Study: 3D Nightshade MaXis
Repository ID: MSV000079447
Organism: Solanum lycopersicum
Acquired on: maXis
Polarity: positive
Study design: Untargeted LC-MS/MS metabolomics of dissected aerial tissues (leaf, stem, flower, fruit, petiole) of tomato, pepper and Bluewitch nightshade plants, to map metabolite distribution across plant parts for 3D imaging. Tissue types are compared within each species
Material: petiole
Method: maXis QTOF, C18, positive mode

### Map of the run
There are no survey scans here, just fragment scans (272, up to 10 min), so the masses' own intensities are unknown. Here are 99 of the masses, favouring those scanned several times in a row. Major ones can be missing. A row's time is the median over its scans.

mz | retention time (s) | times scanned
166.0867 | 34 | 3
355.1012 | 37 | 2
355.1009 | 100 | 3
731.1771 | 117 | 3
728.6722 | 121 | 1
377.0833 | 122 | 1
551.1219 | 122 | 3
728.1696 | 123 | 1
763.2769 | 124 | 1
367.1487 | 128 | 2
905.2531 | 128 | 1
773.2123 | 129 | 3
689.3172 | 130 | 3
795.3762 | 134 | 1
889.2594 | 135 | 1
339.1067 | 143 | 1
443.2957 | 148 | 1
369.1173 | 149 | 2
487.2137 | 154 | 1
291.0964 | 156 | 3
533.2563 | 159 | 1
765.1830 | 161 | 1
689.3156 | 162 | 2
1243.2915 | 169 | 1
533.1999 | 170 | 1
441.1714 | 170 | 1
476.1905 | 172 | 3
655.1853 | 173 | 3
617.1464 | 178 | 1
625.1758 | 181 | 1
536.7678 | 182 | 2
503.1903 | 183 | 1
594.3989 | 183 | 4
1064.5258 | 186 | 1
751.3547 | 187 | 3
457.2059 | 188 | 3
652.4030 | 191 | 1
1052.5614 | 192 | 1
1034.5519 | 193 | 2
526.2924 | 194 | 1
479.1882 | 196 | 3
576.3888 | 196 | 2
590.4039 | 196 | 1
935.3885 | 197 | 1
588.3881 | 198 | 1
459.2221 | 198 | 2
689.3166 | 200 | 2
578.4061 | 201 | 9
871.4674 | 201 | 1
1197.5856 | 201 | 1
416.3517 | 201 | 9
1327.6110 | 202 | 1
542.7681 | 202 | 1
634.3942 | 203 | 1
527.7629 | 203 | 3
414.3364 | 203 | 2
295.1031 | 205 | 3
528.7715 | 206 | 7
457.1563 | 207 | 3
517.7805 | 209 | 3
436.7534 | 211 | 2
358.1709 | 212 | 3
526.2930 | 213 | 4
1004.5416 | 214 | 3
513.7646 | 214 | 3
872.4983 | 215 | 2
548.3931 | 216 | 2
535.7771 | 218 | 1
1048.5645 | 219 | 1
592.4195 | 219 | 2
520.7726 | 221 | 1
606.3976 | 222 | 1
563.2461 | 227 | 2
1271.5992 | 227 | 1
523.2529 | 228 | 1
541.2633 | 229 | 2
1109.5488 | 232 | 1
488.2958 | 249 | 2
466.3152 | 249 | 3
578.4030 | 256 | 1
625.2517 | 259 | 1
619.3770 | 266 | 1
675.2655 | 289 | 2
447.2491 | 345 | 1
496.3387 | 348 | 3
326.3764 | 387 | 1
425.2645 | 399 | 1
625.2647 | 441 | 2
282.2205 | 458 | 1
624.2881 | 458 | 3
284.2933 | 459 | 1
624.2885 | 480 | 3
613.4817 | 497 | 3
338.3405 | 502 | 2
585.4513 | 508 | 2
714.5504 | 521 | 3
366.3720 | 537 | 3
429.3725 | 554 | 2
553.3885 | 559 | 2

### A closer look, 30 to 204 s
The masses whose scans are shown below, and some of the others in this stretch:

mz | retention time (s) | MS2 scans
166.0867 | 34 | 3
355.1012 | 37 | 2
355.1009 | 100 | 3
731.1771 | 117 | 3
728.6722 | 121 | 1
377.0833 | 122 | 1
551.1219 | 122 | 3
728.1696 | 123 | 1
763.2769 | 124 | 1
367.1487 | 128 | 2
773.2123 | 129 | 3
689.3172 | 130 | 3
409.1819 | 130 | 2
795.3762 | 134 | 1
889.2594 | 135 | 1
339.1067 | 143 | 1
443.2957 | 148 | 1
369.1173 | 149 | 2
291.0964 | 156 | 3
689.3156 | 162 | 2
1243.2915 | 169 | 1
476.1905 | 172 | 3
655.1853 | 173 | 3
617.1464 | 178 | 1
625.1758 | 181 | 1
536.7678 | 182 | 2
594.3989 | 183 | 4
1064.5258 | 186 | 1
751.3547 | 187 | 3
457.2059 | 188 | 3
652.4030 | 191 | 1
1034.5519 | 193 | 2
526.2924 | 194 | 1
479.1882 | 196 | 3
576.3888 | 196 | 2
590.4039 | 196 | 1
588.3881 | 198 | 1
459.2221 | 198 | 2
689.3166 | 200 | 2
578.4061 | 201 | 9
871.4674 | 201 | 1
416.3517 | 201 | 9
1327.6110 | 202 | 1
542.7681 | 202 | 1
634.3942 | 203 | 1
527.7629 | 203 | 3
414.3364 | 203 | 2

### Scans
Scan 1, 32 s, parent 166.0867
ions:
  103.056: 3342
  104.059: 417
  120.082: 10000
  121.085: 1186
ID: Tentative composition C9H12NO2+. A better scan would help confirm this.

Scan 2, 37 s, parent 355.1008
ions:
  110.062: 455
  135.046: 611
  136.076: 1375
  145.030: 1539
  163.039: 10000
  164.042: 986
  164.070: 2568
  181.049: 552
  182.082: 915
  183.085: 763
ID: Tentatively Chlorogenic Acid, O=C(C=Cc1ccc(O)c(O)c1)OC1CC(O)(C(=O)O)CC(O)C1O (C16H18O9, [M+H]+). Class: Cinnamic acids and derivatives.
Candidates for C16H18O9 [M+H]+, with the chance of each: 57% Chlorogenic Acid, O=C(C=Cc1ccc(O)c(O)c1)OC1CC(O)(C(=O)O)CC(O)C1O | 18% 1-Caffeoylquinic acid, O=C(C=Cc1ccc(O)c(O)c1)OC1(C(=O)O)CC(O)C(O)C(O)C1 | 6% Cryptochlorogenic acid, O=C(C=Cc1ccc(O)c(O)c1)OC1C(O)CC(O)(C(=O)O)CC1O | 19% other
Peaks: 145.030: C9H5O2+ | 163.039: C9H7O3+ (C7H12O6 lost) | 181.049: C9H9O4+ (C7H10O5 lost)

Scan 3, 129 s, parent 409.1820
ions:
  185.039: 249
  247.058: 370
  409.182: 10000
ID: Tentative composition C19H30NaO8+.
Peaks: 247.058: C11H12NaO5+ (C8H18O3 lost) | 409.182: C19H30NaO8+ precursor

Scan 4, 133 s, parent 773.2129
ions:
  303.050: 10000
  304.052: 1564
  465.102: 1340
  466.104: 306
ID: [M+H]+ of C33H40O21; a weak lead is CC1OC(OCC2OC(Oc3cc(O)c4c(=O)c(OC5OC(CO)C(O)C(O)C5O)c(-c5ccc(O)c(O)c5)oc4c3)C(O)C(O)C2O)C(O)C(O)C1O or something close to it. Class: Flavonoids.
Peaks: 303.050: C15H11O7+ | 465.102: C21H21O12+

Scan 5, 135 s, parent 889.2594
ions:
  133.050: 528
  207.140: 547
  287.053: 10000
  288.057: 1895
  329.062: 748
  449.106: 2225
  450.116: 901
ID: [M+H]+ of C38H48O24; a weak lead is CC1OC(OCC2OC(Oc3c(-c4ccc(O)cc4)oc4cc(OC5OC(CO)C(O)C(O)C5O)cc(O)c4c3=O)C(OC3OCC(O)C(O)C3O)C(O)C2O)C(O)C(O)C1O or something close to it. Class: Flavonoids.
Peaks: 133.050: C5H9O4+ | 287.053: C15H11O6+ | 449.106: C21H21O11+

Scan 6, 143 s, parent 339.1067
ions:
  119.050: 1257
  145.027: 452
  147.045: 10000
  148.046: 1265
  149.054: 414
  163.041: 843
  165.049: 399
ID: Tentative composition C16H19O8+. This ion alone may not settle the call.
Peaks: 147.045: C9H7O2+ (C7H12O6 lost)

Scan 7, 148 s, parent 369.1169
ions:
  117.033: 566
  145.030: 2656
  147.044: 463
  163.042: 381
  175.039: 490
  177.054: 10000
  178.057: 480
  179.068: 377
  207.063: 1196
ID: [M+H]+ of C17H20O9; probably 4-Feruloylquinic acid, COc1cc(C=CC(=O)OC2C(O)CC(O)(C(=O)O)CC2O)ccc1O or a near isomer.
Candidates for C17H20O9 [M+H]+, with the chance of each: 17% 4-Feruloylquinic acid, COc1cc(C=CC(=O)OC2C(O)CC(O)(C(=O)O)CC2O)ccc1O | 13% 3-O-Feruloylquinic acid, COc1cc(C=CC(=O)OC2CC(O)(C(=O)O)CC(O)C2O)ccc1O | 9% Methyl chlorogenate, COC(=O)C1(O)CC(O)C(O)C(OC(=O)C=Cc2ccc(O)c(O)c2)C1 | 4% COc1cc(C=CC(=O)OC2CC(O)(OC=O)CC(O)C2O)ccc1O | 57% other
Peaks: 117.033: C8H5O+ | 147.044: C9H7O2+ | 175.039: C10H7O3+ (C7H14O6 lost) | 177.054: C10H9O3+ (C7H12O6 lost)

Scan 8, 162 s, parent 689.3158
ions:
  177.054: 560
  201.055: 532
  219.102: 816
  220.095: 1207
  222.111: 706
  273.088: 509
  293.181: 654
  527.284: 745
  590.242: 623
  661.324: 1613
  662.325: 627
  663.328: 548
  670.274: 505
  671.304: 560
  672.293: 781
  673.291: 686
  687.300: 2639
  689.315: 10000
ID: Losses from the precursor: NH3 to 672.293, H2O to 671.304, CO to 661.324. Candidate ion formulas, none certain: C37H45N4O9+ 0.35. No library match.

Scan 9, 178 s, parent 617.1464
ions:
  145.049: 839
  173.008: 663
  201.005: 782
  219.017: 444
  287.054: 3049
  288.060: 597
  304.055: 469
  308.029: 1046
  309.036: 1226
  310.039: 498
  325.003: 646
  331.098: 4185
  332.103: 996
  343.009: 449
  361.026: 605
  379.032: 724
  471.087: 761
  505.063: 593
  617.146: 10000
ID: [M+Na]+ of C27H30O15; probably kaempferol-3-O-rutinoside, CC1OC(OCC2OC(Oc3c(-c4ccc(O)cc4)oc4cc(O)cc(O)c4c3=O)C(O)C(O)C2O)C(O)C(O)C1O or a near isomer. Class: Flavonoids.
Peaks: 145.049: C6H9O4+ | 173.008: C6H5O6+ | 361.026: C9H13O15+ | 379.032: C16H11O11+ | 471.087: C21H20NaO11+ (C6H10O4 lost) | 505.063: C22H17O14+ | 617.146: C27H30NaO15+ precursor

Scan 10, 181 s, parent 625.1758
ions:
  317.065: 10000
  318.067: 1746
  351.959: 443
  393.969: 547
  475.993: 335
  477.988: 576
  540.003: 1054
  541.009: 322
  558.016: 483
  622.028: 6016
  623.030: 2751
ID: The ion is C28H33O16+.

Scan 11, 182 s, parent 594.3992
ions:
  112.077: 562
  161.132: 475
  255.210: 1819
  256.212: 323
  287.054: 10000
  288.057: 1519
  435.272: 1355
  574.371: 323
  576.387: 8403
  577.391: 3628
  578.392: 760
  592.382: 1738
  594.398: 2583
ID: Tentative composition C33H56NO8+. Class: Steroids and steroid derivatives.
Peaks: 112.077: C6H10NO+ | 161.132: C12H17+ | 255.210: C19H27+ | 287.054: C15H11O6+ | 435.272: C25H39O6+ (C8H17NO2 lost) | 576.387: C33H54NO7+ (H2O lost) | 594.398: C33H56NO8+ precursor

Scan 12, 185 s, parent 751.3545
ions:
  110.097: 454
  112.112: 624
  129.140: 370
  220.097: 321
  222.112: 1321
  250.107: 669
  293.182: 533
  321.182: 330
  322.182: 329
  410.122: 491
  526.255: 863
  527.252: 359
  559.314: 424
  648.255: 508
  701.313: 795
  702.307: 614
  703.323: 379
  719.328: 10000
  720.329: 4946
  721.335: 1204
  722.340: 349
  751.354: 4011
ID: Losses from the precursor: CH4O to 719.328. Small ions: 112.112 C7H14N+. No confident formula. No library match.

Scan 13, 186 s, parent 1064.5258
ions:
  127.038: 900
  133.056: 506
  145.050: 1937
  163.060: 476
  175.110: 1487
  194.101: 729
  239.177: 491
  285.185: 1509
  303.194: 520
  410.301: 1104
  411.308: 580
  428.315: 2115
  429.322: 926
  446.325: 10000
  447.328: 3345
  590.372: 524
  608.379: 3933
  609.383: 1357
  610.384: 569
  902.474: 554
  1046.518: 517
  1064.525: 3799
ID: C50H82NO23+; most likely C50H81NO23 as [M+H]+. No structure assigned. Class: Steroids and steroid derivatives.
Peaks: 127.038: C6H7O3+ | 145.050: C6H9O4+ | 163.060: C6H11O5+ | 194.101: C7H16NO5+ | 285.185: C19H25O2+ | 303.194: C19H27O3+ | 411.308: C24H43O5+ | 428.315: C27H42NO3+ | 429.322: C24H45O6+ | 446.325: C27H44NO4+ | 608.379: C33H54NO9+ | 902.474: C44H72NO18+ (C6H10O5 lost) | 1046.518: C50H80NO22+ (H2O lost) | 1064.525: C50H82NO23+ precursor

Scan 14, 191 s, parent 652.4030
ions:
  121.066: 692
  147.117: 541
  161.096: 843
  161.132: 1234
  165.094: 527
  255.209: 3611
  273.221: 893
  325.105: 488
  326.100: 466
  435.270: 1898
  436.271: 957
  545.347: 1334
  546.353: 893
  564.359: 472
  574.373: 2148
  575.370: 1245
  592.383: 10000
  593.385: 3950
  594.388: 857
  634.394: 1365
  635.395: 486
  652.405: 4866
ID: C35H58NO10+; most likely C35H57NO10 as [M+H]+. No structure assigned.
Candidates for C35H57NO10 [M+H]+, with the chance of each: 21% CC(=O)OC1CC(CO)CNC12OC1CC3C4CCC5CC(OC6OC(CO)C(O)C(O)C6O)CCC5(C)C4CCC3(C)C1C2C (in silico) | 79% other
Peaks: 121.066: C8H9O+ | 147.117: C11H15+ | 161.096: C11H13O+ | 161.132: C12H17+ | 255.209: C19H27+ | 273.221: C19H29O+ | 325.105: C19H17O5+ | 436.271: C24H38NO6+ | 545.347: C32H49O7+ (C3H9NO3 lost) | 574.373: C33H52NO7+ (C2H6O3 lost) | 592.383: C33H54NO8+ (C2H4O2 lost) | 634.394: C35H56NO9+ (H2O lost) | 652.405: C35H58NO10+ precursor

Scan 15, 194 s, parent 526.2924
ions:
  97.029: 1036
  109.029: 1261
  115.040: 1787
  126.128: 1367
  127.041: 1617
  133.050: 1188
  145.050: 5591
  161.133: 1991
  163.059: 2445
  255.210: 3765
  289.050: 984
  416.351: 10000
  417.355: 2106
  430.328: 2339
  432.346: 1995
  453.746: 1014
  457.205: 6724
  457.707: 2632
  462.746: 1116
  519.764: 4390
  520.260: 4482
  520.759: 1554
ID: Small ions: 161.133 C12H17+, 126.128 C8H16N+, 109.029 C6H5O2+, 97.029 C5H5O2+. No confident formula. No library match.

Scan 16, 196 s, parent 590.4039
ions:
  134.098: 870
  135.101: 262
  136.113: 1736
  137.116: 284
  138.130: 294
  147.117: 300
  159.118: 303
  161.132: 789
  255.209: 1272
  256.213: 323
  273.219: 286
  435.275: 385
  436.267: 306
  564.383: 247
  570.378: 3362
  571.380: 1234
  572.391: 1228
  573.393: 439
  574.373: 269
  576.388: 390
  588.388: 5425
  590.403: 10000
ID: Losses from the precursor: H2O to 572.391. Small ions: 147.117 C11H15+, 136.113 C9H14N+, 134.098 C9H12N+. No confident formula. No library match.

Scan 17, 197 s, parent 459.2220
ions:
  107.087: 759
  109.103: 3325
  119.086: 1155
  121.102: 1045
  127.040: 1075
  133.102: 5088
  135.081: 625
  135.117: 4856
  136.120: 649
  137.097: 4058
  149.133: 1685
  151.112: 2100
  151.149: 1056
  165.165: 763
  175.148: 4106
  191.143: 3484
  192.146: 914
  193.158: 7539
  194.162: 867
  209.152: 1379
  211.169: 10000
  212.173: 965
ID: [M+H]+ of C22H34O10; a weak lead is CC1=CC(=O)CC(C)(C)C1CCC(C)OC1OC(COC(=O)CC(=O)O)C(O)C(O)C1O or something close to it. Class: Fatty Acyls.
Peaks: 119.086: C9H11+ | 121.102: C9H13+ | 127.040: C6H7O3+ | 133.102: C10H13+ | 135.081: C9H11O+ | 135.117: C10H15+ | 137.097: C9H13O+ | 149.133: C11H17+ | 151.112: C10H15O+ | 151.149: C11H19+ | 165.165: C12H21+ | 175.148: C13H19+ | 191.143: C13H19O+ | 193.158: C13H21O+ | 209.152: C13H21O2+ | 211.169: C13H23O2+

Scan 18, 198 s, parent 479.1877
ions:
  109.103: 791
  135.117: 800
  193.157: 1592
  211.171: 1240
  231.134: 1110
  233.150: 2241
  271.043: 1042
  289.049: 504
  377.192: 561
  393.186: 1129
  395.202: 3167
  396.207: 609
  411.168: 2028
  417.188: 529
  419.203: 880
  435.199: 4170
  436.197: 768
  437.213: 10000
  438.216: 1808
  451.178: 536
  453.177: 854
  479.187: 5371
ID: C22H32NaO10+; most likely C22H32O10 as [M+Na]+. No structure assigned. A better scan would help confirm this.
Candidates for C22H32O10 [M+Na]+, with the chance of each: 15% CC1=CC(=O)CC(C)(C)C1C=CC(C)OC1OC(COC(=O)CC(=O)O)C(O)C(O)C1O (in silico) | 85% other
Peaks: 135.117: C10H15+ | 193.157: C11H22NaO+ | 211.171: C13H23O2+ | 231.134: C13H20NaO2+ | 233.150: C13H22NaO2+ | 377.192: C19H30NaO6+ (C3H2O4 lost) | 393.186: C19H30NaO7+ (C3H2O3 lost) | 395.202: C19H32NaO7+ (C3O3 lost) | 417.188: C21H30NaO7+ (CH2O3 lost) | 435.199: C21H32NaO8+ (CO2 lost) | 479.187: C22H32NaO10+ precursor

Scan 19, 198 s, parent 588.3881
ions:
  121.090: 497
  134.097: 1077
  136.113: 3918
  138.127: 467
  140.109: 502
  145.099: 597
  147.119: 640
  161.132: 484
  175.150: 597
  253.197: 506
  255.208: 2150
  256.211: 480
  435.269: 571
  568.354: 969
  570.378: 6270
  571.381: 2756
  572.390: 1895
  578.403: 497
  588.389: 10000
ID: Losses from the precursor: H2O to 570.378. Small ions: 161.132 C12H17+, 136.113 C9H14N+, 134.097 C9H12N+. No confident formula. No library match.

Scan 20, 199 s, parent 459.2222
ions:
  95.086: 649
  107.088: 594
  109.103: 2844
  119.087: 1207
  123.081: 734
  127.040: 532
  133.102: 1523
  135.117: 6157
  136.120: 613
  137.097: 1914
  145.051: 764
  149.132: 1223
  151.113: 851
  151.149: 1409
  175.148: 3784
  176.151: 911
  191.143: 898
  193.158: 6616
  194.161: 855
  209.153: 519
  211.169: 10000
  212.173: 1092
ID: [M+H]+ of C22H34O10; a weak lead is CC1=CC(=O)CC(C)(C)C1CCC(C)OC1OC(COC(=O)CC(=O)O)C(O)C(O)C1O or something close to it. Class: Fatty Acyls.
Peaks: 95.086: C7H11+ | 123.081: C8H11O+ | 127.040: C6H7O3+ | 133.102: C10H13+ | 135.117: C10H15+ | 137.097: C9H13O+ | 149.132: C11H17+ | 151.113: C10H15O+ | 151.149: C11H19+ | 175.148: C13H19+ | 191.143: C13H19O+ | 193.158: C13H21O+ | 209.153: C13H21O2+ | 211.169: C13H23O2+

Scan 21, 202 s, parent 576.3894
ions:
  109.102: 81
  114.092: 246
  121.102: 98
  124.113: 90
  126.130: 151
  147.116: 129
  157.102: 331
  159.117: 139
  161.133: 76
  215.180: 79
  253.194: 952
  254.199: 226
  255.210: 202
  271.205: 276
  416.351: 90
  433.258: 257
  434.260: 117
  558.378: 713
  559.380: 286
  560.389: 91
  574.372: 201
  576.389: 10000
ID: Tentative composition C33H54NO7+.
Candidates for C33H53NO7 [M+H]+, with the chance of each: 50% 3beta-{O-glucopyranosyloxy}-22alphaN-spirosol-5-ene, CC1CCC2(NC1)OC1CC3C4CC=C5CC(OC6OC(CO)C(O)C(O)C6O)CCC5(C)C4CCC3(C)C1C2C | 50% other
Peaks: 109.102: C8H13+ | 114.092: C6H12NO+ | 121.102: C9H13+ | 124.113: C8H14N+ | 147.116: C11H15+ | 157.102: C12H13+ | 159.117: C12H15+ | 161.133: C12H17+ | 215.180: C16H23+ | 253.194: C19H25+ | 255.210: C19H27+ | 271.205: C19H27O+ | 416.351: C27H46NO2+ (C6H8O5 lost) | 433.258: C25H37O6+ (C8H17NO lost) | 558.378: C33H52NO6+ (H2O lost) | 576.389: C33H54NO7+ precursor

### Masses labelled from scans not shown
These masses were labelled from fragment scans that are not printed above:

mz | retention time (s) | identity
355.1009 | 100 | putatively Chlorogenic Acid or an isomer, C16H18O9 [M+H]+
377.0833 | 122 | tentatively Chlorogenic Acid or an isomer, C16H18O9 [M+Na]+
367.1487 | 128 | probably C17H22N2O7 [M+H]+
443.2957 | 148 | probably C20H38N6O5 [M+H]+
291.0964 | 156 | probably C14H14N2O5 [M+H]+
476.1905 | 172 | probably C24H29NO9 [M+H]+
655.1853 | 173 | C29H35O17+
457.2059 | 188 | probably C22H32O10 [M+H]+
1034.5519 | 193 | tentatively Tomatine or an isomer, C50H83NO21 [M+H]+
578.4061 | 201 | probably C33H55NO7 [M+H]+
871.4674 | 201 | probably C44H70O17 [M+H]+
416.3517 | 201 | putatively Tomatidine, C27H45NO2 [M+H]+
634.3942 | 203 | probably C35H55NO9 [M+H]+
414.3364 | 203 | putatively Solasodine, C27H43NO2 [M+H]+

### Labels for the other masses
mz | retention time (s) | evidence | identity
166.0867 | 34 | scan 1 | tentatively C9H12NO2+
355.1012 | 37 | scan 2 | tentatively Chlorogenic Acid, C16H18O9 [M+H]+
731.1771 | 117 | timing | probably [2M+Na]+ of the molecule that gives 377.0833 (tentatively Chlorogenic Acid or an isomer)
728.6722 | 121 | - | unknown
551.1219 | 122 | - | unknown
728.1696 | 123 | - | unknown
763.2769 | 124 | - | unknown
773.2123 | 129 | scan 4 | tentatively CC1OC(OCC2OC(Oc3cc(O)c4c(=O)c(OC5OC(CO)C(O)C(O)C5O)c(-c5ccc(O)c(O)c5)oc4c3)C(O)C(O)C2O)C(O)C(O)C1O or an isomer, C33H40O21 [M+H]+
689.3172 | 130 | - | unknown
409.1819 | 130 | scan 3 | tentatively C19H30NaO8+
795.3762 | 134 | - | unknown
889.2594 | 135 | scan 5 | tentatively CC1OC(OCC2OC(Oc3c(-c4ccc(O)cc4)oc4cc(OC5OC(CO)C(O)C(O)C5O)cc(O)c4c3=O)C(OC3OCC(O)C(O)C3O)C(O)C2O)C(O)C(O)C1O or an isomer, C38H48O24 [M+H]+
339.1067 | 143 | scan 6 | tentatively C16H19O8+
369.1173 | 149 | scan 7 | likely 4-Feruloylquinic acid or an isomer, C17H20O9 [M+H]+
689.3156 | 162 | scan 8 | unknown
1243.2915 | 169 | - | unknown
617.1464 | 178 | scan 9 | likely kaempferol-3-O-rutinoside or an isomer, C27H30O15 [M+Na]+
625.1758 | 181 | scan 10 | probably C28H33O16+
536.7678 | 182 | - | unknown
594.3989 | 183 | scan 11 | tentatively C33H56NO8+
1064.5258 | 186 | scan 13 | probably C50H81NO23 [M+H]+
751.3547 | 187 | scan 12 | unknown
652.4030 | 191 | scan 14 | probably C35H57NO10 [M+H]+
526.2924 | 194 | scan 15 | unknown
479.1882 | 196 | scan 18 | probably C22H32O10 [M+Na]+
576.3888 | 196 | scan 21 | tentatively C33H54NO7+
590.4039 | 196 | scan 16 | unknown
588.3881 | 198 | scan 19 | unknown
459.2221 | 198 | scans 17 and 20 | tentatively CC1=CC(=O)CC(C)(C)C1CCC(C)OC1OC(COC(=O)CC(=O)O)C(O)C(O)C1O or an isomer, C22H34O10 [M+H]+
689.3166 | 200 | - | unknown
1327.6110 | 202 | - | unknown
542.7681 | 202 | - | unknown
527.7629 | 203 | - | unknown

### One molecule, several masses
- At 122 s, 2 masses probably come from one molecule, tentatively Chlorogenic Acid or an isomer (C16H18O9): 377.0833 [M+Na]+ and 731.1771 [2M+Na]+.